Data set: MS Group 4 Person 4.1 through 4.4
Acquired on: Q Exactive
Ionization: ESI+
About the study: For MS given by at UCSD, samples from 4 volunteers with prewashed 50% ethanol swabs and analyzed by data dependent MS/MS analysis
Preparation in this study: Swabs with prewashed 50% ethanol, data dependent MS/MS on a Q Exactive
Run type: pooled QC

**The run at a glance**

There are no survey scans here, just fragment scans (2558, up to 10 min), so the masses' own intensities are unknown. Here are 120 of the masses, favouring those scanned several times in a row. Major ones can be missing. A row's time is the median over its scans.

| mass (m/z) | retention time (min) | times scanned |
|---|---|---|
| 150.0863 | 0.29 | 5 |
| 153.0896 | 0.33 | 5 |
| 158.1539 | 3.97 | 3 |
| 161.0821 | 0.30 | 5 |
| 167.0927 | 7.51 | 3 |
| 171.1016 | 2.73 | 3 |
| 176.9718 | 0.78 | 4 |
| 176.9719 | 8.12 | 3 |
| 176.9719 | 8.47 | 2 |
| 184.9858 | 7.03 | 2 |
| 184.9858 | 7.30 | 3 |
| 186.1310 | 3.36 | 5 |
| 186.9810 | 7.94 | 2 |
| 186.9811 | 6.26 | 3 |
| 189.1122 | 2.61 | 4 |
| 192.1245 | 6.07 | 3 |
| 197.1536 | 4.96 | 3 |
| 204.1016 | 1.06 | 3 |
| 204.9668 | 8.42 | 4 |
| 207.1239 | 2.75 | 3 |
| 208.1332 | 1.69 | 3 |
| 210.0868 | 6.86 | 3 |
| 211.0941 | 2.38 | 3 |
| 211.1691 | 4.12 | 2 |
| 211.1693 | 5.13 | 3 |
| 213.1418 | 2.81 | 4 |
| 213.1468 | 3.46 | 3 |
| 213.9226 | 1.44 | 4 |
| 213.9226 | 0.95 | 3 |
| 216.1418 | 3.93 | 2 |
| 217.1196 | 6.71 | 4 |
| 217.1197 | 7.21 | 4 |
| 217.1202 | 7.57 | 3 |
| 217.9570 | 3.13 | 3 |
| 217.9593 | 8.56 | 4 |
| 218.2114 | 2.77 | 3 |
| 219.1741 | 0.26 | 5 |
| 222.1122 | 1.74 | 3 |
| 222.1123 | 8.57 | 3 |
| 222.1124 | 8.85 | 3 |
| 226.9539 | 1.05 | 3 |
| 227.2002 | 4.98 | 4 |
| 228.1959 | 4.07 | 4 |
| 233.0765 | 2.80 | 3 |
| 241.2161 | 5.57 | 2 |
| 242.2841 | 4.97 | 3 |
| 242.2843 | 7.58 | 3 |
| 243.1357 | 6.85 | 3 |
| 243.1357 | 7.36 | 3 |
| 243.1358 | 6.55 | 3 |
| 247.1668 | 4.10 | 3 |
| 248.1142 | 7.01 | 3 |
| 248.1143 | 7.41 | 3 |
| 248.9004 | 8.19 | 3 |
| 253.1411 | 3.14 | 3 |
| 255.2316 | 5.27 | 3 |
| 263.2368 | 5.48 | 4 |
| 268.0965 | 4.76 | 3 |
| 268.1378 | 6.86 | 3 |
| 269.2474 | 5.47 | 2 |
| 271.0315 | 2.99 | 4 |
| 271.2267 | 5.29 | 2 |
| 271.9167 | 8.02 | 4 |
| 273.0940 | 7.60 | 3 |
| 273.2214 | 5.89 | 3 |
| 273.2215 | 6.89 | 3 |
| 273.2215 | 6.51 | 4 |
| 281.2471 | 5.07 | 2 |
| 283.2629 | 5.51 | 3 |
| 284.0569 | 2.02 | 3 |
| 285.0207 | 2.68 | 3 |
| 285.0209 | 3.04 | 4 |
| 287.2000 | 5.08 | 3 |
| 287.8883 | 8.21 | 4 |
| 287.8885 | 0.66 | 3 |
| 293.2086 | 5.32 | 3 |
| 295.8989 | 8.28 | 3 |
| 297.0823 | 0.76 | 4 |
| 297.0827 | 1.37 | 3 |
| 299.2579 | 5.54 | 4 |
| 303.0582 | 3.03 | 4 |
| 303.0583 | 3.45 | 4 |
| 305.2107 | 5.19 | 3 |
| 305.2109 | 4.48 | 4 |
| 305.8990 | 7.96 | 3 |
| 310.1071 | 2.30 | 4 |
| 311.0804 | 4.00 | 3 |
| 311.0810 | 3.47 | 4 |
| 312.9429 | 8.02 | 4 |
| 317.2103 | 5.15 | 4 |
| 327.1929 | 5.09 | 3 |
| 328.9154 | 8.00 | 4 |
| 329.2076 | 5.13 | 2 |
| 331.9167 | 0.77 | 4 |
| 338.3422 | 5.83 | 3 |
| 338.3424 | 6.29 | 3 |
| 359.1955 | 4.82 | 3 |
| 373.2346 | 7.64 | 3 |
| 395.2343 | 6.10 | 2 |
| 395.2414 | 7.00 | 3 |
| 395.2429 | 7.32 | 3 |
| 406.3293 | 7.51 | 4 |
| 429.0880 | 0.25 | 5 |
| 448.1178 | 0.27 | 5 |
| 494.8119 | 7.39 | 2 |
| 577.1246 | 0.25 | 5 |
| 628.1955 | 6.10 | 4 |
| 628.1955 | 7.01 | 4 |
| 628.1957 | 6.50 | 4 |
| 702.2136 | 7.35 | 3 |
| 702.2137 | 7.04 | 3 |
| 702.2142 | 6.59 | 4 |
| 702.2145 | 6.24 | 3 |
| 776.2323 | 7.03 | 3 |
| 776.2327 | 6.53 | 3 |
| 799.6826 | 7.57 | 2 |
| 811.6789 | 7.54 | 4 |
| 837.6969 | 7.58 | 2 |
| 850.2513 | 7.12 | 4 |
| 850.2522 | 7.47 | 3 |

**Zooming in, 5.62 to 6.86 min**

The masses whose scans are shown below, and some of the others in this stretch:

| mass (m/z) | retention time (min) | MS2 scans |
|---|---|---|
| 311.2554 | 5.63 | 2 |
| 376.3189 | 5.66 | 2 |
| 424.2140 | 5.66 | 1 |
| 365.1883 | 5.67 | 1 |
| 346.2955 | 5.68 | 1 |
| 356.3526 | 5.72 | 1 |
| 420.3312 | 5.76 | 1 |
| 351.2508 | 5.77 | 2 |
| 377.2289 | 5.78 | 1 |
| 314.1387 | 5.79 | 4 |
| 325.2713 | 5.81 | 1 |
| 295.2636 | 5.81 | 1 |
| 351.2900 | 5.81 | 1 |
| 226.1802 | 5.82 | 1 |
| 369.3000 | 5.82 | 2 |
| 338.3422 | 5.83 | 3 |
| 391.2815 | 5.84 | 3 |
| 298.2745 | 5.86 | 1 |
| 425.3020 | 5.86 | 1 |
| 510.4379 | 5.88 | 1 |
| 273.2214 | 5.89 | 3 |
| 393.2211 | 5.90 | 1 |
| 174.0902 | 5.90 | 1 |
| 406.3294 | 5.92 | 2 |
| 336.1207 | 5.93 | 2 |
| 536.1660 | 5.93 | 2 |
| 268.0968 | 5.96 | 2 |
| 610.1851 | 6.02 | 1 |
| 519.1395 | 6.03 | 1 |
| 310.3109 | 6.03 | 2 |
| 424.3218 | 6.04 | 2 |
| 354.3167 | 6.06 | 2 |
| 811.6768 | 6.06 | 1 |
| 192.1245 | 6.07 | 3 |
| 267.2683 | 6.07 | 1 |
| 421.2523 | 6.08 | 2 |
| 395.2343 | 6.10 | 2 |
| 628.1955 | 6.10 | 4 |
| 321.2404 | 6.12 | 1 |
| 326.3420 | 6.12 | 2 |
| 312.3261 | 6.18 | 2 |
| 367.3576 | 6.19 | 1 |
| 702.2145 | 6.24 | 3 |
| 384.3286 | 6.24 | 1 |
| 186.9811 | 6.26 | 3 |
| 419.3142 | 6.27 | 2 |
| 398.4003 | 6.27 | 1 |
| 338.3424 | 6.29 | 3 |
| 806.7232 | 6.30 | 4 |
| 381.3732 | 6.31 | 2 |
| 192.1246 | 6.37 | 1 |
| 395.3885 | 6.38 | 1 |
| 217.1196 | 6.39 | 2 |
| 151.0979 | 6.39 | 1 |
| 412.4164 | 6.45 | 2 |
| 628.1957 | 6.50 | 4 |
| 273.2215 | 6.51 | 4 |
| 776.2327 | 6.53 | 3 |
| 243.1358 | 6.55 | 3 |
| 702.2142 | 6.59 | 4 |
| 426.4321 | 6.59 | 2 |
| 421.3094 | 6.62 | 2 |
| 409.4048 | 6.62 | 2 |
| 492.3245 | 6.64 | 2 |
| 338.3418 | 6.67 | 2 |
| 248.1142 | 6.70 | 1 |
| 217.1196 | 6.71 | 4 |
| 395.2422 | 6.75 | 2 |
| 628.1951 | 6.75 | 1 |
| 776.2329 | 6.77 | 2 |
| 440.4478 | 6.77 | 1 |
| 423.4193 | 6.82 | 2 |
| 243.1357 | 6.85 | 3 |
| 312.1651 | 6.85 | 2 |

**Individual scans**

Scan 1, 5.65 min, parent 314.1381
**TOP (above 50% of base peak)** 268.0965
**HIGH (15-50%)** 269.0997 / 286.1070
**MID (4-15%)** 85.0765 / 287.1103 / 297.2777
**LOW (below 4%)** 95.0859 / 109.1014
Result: [M+H]+ of C18H19NO4: Coumarin 314, CCOC(=O)c1cc2cc3c4c(c2oc1=O)CCCN4CCC3. Class: Coumarins and derivatives.
Peaks: 268.0965: C16H14NO3+
Chance of each structure for C18H19NO4 [M+H]+: 0.91 Coumarin 314, CCOC(=O)c1cc2cc3c4c(c2oc1=O)CCCN4CCC3; 0.09 other

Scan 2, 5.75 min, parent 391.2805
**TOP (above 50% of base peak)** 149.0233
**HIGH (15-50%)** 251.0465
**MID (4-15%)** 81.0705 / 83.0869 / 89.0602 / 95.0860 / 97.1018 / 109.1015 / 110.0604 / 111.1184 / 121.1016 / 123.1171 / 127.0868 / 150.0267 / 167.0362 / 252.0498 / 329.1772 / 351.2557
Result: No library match. Formula: undetermined. By mass alone: 127.0868 C6H11N2O+, 123.1171 C9H15+, 121.1016 C9H13+, 110.0604 C6H8NO+, 109.1015 C8H13+, 97.1018 C7H13+, 95.0860 C7H11+, 89.0602 C4H9O2+, 81.0705 C6H9+.

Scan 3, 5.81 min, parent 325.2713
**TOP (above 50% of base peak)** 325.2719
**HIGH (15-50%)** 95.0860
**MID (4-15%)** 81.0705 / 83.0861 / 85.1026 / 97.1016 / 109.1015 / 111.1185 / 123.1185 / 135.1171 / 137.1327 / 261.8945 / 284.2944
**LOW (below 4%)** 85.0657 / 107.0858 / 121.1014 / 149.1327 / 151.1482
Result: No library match. Formula: undetermined. By mass alone: 121.1014 C9H13+, 109.1015 C8H13+, 107.0858 C8H11+, 97.1016 C7H13+, 95.0860 C7H11+, 83.0861 C6H11+, 81.0705 C6H9+.

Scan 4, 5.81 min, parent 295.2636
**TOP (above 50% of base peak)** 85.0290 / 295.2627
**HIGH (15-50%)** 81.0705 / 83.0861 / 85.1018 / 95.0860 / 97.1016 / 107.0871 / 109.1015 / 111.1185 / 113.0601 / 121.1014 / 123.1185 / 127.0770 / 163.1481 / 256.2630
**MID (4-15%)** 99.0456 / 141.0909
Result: The ion is C19H35O2+.
Peaks: 295.2627: C19H35O2+ precursor; 163.1481: C12H19+; 141.0909: C8H13O2+; 121.1014: C9H13+; 113.0601: C6H9O2+; 109.1015: C8H13+; 97.1016: C7H13+; 95.0860: C7H11+; 85.1018: C6H13+; 85.0290: C4H5O2+; 83.0861: C6H11+; 81.0705: C6H9+

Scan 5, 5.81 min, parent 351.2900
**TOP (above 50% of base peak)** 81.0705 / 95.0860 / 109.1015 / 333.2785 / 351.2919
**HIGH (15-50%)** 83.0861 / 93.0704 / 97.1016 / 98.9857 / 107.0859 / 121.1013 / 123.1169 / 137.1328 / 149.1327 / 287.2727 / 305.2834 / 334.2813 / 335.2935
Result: The ion is C22H39O3+.
Peaks: 351.2919: C22H39O3+ precursor; 333.2785: C22H37O2+; 149.1327: C11H17+; 137.1328: C10H17+; 123.1169: C9H15+; 121.1013: C9H13+; 109.1015: C8H13+; 107.0859: C8H11+; 97.1016: C7H13+; 95.0860: C7H11+; 93.0704: C7H9+; 83.0861: C6H11+; 81.0705: C6H9+

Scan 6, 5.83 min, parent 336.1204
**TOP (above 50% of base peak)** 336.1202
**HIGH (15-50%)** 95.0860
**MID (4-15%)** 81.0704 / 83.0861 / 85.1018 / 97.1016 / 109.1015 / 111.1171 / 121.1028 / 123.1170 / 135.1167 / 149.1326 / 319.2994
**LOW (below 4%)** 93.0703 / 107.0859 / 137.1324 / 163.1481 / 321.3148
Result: Likely Coumarin 314, CCOC(=O)c1cc2cc3c4c(c2oc1=O)CCCN4CCC3 (C18H19NO4, [M+Na]+). Class: Coumarins and derivatives. This ion alone may not settle the call.
Peaks: 336.1202: C18H19NNaO4+ precursor; 135.1167: C10H15+; 123.1170: C9H15+; 111.1171: C8H15+; 109.1015: C8H13+; 107.0859: C8H11+; 97.1016: C7H13+; 95.0860: C7H11+; 93.0703: C7H9+; 85.1018: C6H13+; 83.0861: C6H11+; 81.0704: C6H9+

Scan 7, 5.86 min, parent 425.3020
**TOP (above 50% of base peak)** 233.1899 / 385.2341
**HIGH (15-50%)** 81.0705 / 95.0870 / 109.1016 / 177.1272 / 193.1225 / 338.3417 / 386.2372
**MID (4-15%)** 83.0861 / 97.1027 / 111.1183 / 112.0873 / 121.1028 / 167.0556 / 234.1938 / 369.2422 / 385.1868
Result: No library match. Formula: undetermined. By mass alone: 112.0873 C5H10N3+, 109.1016 C8H13+, 83.0861 C6H11+, 81.0705 C6H9+.

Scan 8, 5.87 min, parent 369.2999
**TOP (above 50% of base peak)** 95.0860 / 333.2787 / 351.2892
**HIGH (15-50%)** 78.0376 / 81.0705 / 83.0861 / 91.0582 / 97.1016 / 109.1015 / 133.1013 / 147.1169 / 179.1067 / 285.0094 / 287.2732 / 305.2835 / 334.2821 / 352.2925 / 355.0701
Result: Ion C22H41O4+, likely [M+H]+ of C22H40O4; structure open.
Peaks: 351.2892: C22H39O3+; 333.2787: C22H37O2+; 305.2835: C21H37O+; 287.2732: C21H35+; 179.1067: C11H15O2+; 147.1169: C11H15+; 133.1013: C10H13+; 109.1015: C8H13+; 97.1016: C7H13+; 95.0860: C7H11+; 83.0861: C6H11+; 81.0705: C6H9+

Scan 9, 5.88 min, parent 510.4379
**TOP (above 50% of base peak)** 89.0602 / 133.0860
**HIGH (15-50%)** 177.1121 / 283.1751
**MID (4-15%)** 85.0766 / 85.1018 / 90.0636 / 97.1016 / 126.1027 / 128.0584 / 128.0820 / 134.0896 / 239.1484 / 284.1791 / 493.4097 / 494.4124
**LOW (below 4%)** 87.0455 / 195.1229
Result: Ion C27H60NO7+, likely [M+NH4]+ of C27H56O7; structure open. Class: Organooxygen compounds.
Peaks: 493.4097: C27H57O7+; 283.1751: C12H27O7+; 97.1016: C7H13+; 85.1018: C6H13+
Chance of each structure for C27H56O7 [M+NH4]+: 0.50 CCCCCCCCCCCCCCCOCCOCCOCCOCCOCCOCCO; 0.50 other

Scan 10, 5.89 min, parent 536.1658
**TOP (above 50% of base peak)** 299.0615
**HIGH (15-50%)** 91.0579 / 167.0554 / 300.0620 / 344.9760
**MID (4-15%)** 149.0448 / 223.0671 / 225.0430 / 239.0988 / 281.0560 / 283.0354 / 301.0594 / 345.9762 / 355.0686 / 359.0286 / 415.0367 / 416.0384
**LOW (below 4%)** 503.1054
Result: Reads as siloxane background ion.

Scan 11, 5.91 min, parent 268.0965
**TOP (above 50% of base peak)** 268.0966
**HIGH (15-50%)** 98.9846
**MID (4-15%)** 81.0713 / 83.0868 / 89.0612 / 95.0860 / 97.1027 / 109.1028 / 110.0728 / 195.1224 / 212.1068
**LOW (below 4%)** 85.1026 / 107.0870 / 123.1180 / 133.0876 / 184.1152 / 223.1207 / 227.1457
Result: Tentative composition C16H14NO3+. The call may need more than this one scan.

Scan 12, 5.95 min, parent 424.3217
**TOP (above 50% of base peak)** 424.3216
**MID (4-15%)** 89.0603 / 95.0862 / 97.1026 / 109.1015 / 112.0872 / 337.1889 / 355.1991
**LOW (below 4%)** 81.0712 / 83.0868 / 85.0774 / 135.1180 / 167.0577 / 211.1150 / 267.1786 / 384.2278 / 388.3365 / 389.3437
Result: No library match. Formula: undetermined. By mass alone: 112.0872 C5H10N3+, 109.1015 C8H13+, 95.0862 C7H11+, 89.0603 C4H9O2+. Often a marker: 89.0603 (polyethylene glycol unit); isomers are possible.

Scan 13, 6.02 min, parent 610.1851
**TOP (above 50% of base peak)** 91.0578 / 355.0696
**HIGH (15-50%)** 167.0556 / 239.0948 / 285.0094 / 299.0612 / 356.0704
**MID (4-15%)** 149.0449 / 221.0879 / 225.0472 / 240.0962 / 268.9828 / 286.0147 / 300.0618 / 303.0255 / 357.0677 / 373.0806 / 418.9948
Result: Reads as siloxane background ion.

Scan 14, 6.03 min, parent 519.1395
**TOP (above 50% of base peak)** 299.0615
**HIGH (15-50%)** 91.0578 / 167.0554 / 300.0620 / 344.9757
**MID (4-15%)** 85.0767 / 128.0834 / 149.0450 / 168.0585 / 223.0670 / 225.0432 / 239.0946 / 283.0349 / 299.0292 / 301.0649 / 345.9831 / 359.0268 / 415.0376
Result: Reads as siloxane background ion.

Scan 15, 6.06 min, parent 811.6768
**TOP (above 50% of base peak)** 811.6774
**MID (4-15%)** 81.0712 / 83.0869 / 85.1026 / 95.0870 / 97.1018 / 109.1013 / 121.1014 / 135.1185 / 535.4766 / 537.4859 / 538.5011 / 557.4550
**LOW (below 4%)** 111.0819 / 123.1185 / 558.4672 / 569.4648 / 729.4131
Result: Tentative composition C50H92NaO6+.

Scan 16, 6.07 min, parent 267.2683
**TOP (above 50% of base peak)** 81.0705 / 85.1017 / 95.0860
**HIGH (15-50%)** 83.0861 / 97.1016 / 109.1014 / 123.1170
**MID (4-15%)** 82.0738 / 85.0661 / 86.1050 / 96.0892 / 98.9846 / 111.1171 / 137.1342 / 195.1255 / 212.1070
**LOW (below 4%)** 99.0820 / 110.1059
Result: The ion is C18H35O+. Class: Fatty Acyls.
Peaks: 123.1170: C9H15+; 111.1171: C8H15+; 109.1014: C8H13+; 97.1016: C7H13+; 95.0860: C7H11+; 85.1017: C6H13+; 83.0861: C6H11+; 81.0705: C6H9+
Chance of each structure for C18H36O2 [M+H-H2O]+: 0.10 stearic acid, CCCCCCCCCCCCCCCCCC(=O)O; 0.90 other

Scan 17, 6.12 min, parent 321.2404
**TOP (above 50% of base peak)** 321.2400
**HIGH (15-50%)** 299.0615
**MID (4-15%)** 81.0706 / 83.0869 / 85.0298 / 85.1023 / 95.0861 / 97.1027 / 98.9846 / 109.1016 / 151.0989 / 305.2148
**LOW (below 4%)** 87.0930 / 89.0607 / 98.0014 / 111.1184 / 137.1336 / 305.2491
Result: Tentative composition C18H34NaO3+. The call may need more than this one scan.

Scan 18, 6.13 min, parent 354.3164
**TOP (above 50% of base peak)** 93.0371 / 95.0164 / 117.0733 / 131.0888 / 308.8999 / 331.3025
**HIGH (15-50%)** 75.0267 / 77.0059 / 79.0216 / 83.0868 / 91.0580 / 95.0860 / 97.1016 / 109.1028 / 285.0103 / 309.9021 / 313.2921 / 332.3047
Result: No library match. Formula: undetermined. By mass alone: 97.1016 C7H13+, 95.0860 C7H11+.

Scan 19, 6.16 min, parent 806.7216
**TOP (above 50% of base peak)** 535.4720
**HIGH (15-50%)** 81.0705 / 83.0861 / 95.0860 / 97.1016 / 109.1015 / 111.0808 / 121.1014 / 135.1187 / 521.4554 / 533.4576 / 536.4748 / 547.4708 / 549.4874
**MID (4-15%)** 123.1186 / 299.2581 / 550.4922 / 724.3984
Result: Lipid: TG 47:2 (C50H92O6, [M+NH4]+).
Peaks: 549.4874: C35H65O4+; 535.4720: C34H63O4+; 533.4576: C34H61O4+; 299.2581: C18H35O3+; 121.1014: C9H13+; 111.0808: C7H11O+; 109.1015: C8H13+; 97.1016: C7H13+; 95.0860: C7H11+; 83.0861: C6H11+; 81.0705: C6H9+

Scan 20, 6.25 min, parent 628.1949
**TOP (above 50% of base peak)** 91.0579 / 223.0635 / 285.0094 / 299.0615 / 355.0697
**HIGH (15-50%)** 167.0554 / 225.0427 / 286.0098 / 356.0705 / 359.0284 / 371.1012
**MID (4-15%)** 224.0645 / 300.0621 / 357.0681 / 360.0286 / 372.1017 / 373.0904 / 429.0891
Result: Reads as siloxane background ion.

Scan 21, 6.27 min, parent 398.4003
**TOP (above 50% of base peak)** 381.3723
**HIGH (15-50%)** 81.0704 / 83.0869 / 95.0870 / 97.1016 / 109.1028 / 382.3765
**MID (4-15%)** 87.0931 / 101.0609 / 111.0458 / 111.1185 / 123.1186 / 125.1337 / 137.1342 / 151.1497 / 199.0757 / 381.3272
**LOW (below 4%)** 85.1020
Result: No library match. Formula candidates: C25H52NO2+ 0.57. The first would be C25H51NO2 as [M+H]+. If C25H52NO2+: fragments: 381.3723 C25H49O2+, 125.1337 C9H17+, 101.0609 C5H9O2+, 97.1016 C7H13+, 81.0704 C6H9+.

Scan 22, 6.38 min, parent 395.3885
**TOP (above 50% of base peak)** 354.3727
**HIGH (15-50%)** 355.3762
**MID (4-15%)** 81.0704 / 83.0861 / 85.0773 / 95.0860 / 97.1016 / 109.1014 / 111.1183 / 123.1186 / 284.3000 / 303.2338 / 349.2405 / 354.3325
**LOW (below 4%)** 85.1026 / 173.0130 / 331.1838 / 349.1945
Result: Tentative composition C26H51O2+. The call may need more than this one scan. Much of the strong signal is not assigned to this ion.

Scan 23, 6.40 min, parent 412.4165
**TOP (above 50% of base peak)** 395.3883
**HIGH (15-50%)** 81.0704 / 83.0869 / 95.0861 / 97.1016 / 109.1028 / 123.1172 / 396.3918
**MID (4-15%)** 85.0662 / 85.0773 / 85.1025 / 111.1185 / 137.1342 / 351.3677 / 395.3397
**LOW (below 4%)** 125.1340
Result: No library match. Formula: undetermined. By mass alone: 123.1172 C9H15+, 97.1016 C7H13+, 95.0861 C7H11+, 81.0704 C6H9+.

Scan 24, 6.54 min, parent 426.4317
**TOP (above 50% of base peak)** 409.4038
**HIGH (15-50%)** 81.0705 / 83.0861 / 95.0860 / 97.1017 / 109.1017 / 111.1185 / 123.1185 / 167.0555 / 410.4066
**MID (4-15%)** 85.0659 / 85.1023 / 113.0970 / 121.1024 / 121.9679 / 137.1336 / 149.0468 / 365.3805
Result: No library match. Formula: undetermined. By mass alone: 109.1017 C8H13+, 97.1017 C7H13+, 95.0860 C7H11+, 83.0861 C6H11+, 81.0705 C6H9+.

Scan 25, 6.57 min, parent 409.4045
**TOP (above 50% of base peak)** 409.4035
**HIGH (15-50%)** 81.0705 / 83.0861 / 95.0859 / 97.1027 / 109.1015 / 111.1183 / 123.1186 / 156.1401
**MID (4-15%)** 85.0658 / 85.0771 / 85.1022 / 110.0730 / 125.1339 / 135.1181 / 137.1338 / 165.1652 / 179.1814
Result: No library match. Formula: undetermined. By mass alone: 109.1015 C8H13+, 95.0859 C7H11+, 83.0861 C6H11+, 81.0705 C6H9+.

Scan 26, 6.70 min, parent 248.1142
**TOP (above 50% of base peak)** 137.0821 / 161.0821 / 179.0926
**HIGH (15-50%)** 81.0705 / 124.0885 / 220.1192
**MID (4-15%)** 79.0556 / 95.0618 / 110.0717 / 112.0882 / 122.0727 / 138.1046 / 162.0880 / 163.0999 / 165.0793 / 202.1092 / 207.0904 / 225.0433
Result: Formula C11H13N5O2 ([M+H]+), rings plus double bonds: 8. No structure assigned.
Peaks: 220.1192: C10H14N5O+; 202.1092: C10H12N5+; 179.0926: C8H11N4O+; 165.0793: C9H11NO2+•; 161.0821: C8H9N4+; 137.0821: C6H9N4+; 122.0727: C8H10O+•; 110.0717: C5H8N3+; 81.0705: C6H9+

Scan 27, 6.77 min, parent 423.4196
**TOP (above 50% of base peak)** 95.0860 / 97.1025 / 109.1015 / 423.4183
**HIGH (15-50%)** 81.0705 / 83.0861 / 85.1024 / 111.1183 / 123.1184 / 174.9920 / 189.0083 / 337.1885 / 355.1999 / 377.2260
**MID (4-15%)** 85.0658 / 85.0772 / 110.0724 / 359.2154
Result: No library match. Formula: undetermined. By mass alone: 109.1015 C8H13+, 95.0860 C7H11+, 83.0861 C6H11+, 81.0705 C6H9+.

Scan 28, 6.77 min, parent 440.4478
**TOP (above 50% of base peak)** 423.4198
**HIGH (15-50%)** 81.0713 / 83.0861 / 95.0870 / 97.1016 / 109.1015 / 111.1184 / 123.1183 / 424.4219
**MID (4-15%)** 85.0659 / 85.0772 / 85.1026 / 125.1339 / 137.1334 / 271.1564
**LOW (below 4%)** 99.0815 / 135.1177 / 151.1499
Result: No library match. Formula: undetermined. By mass alone: 137.1334 C10H17+, 109.1015 C8H13+, 97.1016 C7H13+, 83.0861 C6H11+.

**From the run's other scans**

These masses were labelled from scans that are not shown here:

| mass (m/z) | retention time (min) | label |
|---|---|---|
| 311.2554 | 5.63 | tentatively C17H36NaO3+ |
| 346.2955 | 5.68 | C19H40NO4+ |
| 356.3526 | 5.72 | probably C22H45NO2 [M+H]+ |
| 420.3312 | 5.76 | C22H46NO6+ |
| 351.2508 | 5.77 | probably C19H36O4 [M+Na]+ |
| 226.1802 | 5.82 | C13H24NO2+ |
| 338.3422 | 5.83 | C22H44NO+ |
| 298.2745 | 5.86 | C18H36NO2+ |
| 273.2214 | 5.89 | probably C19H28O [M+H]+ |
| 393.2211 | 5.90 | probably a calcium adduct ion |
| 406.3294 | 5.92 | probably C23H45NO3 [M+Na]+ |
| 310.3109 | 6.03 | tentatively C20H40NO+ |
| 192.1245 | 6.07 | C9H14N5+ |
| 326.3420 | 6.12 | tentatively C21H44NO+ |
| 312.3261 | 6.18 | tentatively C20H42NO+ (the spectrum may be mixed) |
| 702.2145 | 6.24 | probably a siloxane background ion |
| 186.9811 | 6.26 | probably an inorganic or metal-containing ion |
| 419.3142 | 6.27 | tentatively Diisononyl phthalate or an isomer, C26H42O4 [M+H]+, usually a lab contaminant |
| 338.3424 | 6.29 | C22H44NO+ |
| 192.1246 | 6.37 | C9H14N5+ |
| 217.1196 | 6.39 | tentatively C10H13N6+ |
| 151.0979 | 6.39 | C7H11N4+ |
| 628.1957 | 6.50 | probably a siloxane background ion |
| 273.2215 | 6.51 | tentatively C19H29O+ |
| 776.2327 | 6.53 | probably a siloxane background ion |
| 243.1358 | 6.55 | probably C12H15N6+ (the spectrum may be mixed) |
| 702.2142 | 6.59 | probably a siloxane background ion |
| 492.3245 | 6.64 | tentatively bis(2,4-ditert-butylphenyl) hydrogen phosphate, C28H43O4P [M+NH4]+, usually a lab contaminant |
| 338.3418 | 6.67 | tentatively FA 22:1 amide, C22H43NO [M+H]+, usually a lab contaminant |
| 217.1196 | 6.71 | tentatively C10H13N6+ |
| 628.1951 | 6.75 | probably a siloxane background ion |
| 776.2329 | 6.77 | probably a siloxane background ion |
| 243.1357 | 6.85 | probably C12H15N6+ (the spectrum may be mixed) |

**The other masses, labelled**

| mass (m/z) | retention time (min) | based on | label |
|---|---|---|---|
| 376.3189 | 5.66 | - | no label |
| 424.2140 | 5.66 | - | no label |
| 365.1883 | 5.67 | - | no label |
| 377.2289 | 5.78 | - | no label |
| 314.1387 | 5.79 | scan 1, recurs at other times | Coumarin 314, C18H19NO4 [M+H]+, usually a lab contaminant (perhaps background, or a peak's tail) |
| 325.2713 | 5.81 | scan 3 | no label |
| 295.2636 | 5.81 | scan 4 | C19H35O2+ |
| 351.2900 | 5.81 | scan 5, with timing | probably [M+H-H2O]+ of the molecule that gives 369.3000 (C22H40O4) |
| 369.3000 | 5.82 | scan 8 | probably C22H40O4 [M+H]+ |
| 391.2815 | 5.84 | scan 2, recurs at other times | no label (perhaps background, or a peak's tail) |
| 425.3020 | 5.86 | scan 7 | no label |
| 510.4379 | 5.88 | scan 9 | probably C27H56O7 [M+NH4]+ |
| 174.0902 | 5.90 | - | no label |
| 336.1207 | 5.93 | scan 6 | likely Coumarin 314, C18H19NO4 [M+Na]+, usually a lab contaminant |
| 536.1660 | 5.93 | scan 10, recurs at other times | probably a siloxane background ion (perhaps background, or a peak's tail) |
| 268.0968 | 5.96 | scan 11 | tentatively C16H14NO3+ |
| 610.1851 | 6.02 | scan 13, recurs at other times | probably a siloxane background ion (perhaps background, or a peak's tail) |
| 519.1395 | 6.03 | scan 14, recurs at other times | probably a siloxane background ion (perhaps background, or a peak's tail) |
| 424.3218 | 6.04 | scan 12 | no label |
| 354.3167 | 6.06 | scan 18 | no label |
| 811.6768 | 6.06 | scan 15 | tentatively C50H92NaO6+ |
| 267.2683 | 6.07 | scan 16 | C18H35O+ |
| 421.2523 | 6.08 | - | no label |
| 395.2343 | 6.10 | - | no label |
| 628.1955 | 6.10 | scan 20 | probably a siloxane background ion |
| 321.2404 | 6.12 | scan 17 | tentatively C18H34NaO3+ |
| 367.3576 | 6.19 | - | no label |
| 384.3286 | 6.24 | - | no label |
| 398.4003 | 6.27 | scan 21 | no label |
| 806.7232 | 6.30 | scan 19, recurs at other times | TG 47:2, C50H92O6 [M+NH4]+ (perhaps background, or a peak's tail) |
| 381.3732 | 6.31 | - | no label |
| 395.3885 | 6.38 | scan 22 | tentatively C26H51O2+ (the spectrum may be mixed) |
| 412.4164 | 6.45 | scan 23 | no label |
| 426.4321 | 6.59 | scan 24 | no label |
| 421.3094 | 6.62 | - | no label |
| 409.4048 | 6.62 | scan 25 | no label |
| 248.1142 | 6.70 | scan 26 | probably C11H13N5O2 [M+H]+ |
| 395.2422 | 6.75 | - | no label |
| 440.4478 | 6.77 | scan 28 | no label |
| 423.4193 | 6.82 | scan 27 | no label |
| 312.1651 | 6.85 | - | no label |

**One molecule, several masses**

- At 5.82 min, 2 masses probably come from one molecule, C22H40O4: 369.3000 [M+H]+ and 351.2900 [M+H-H2O]+.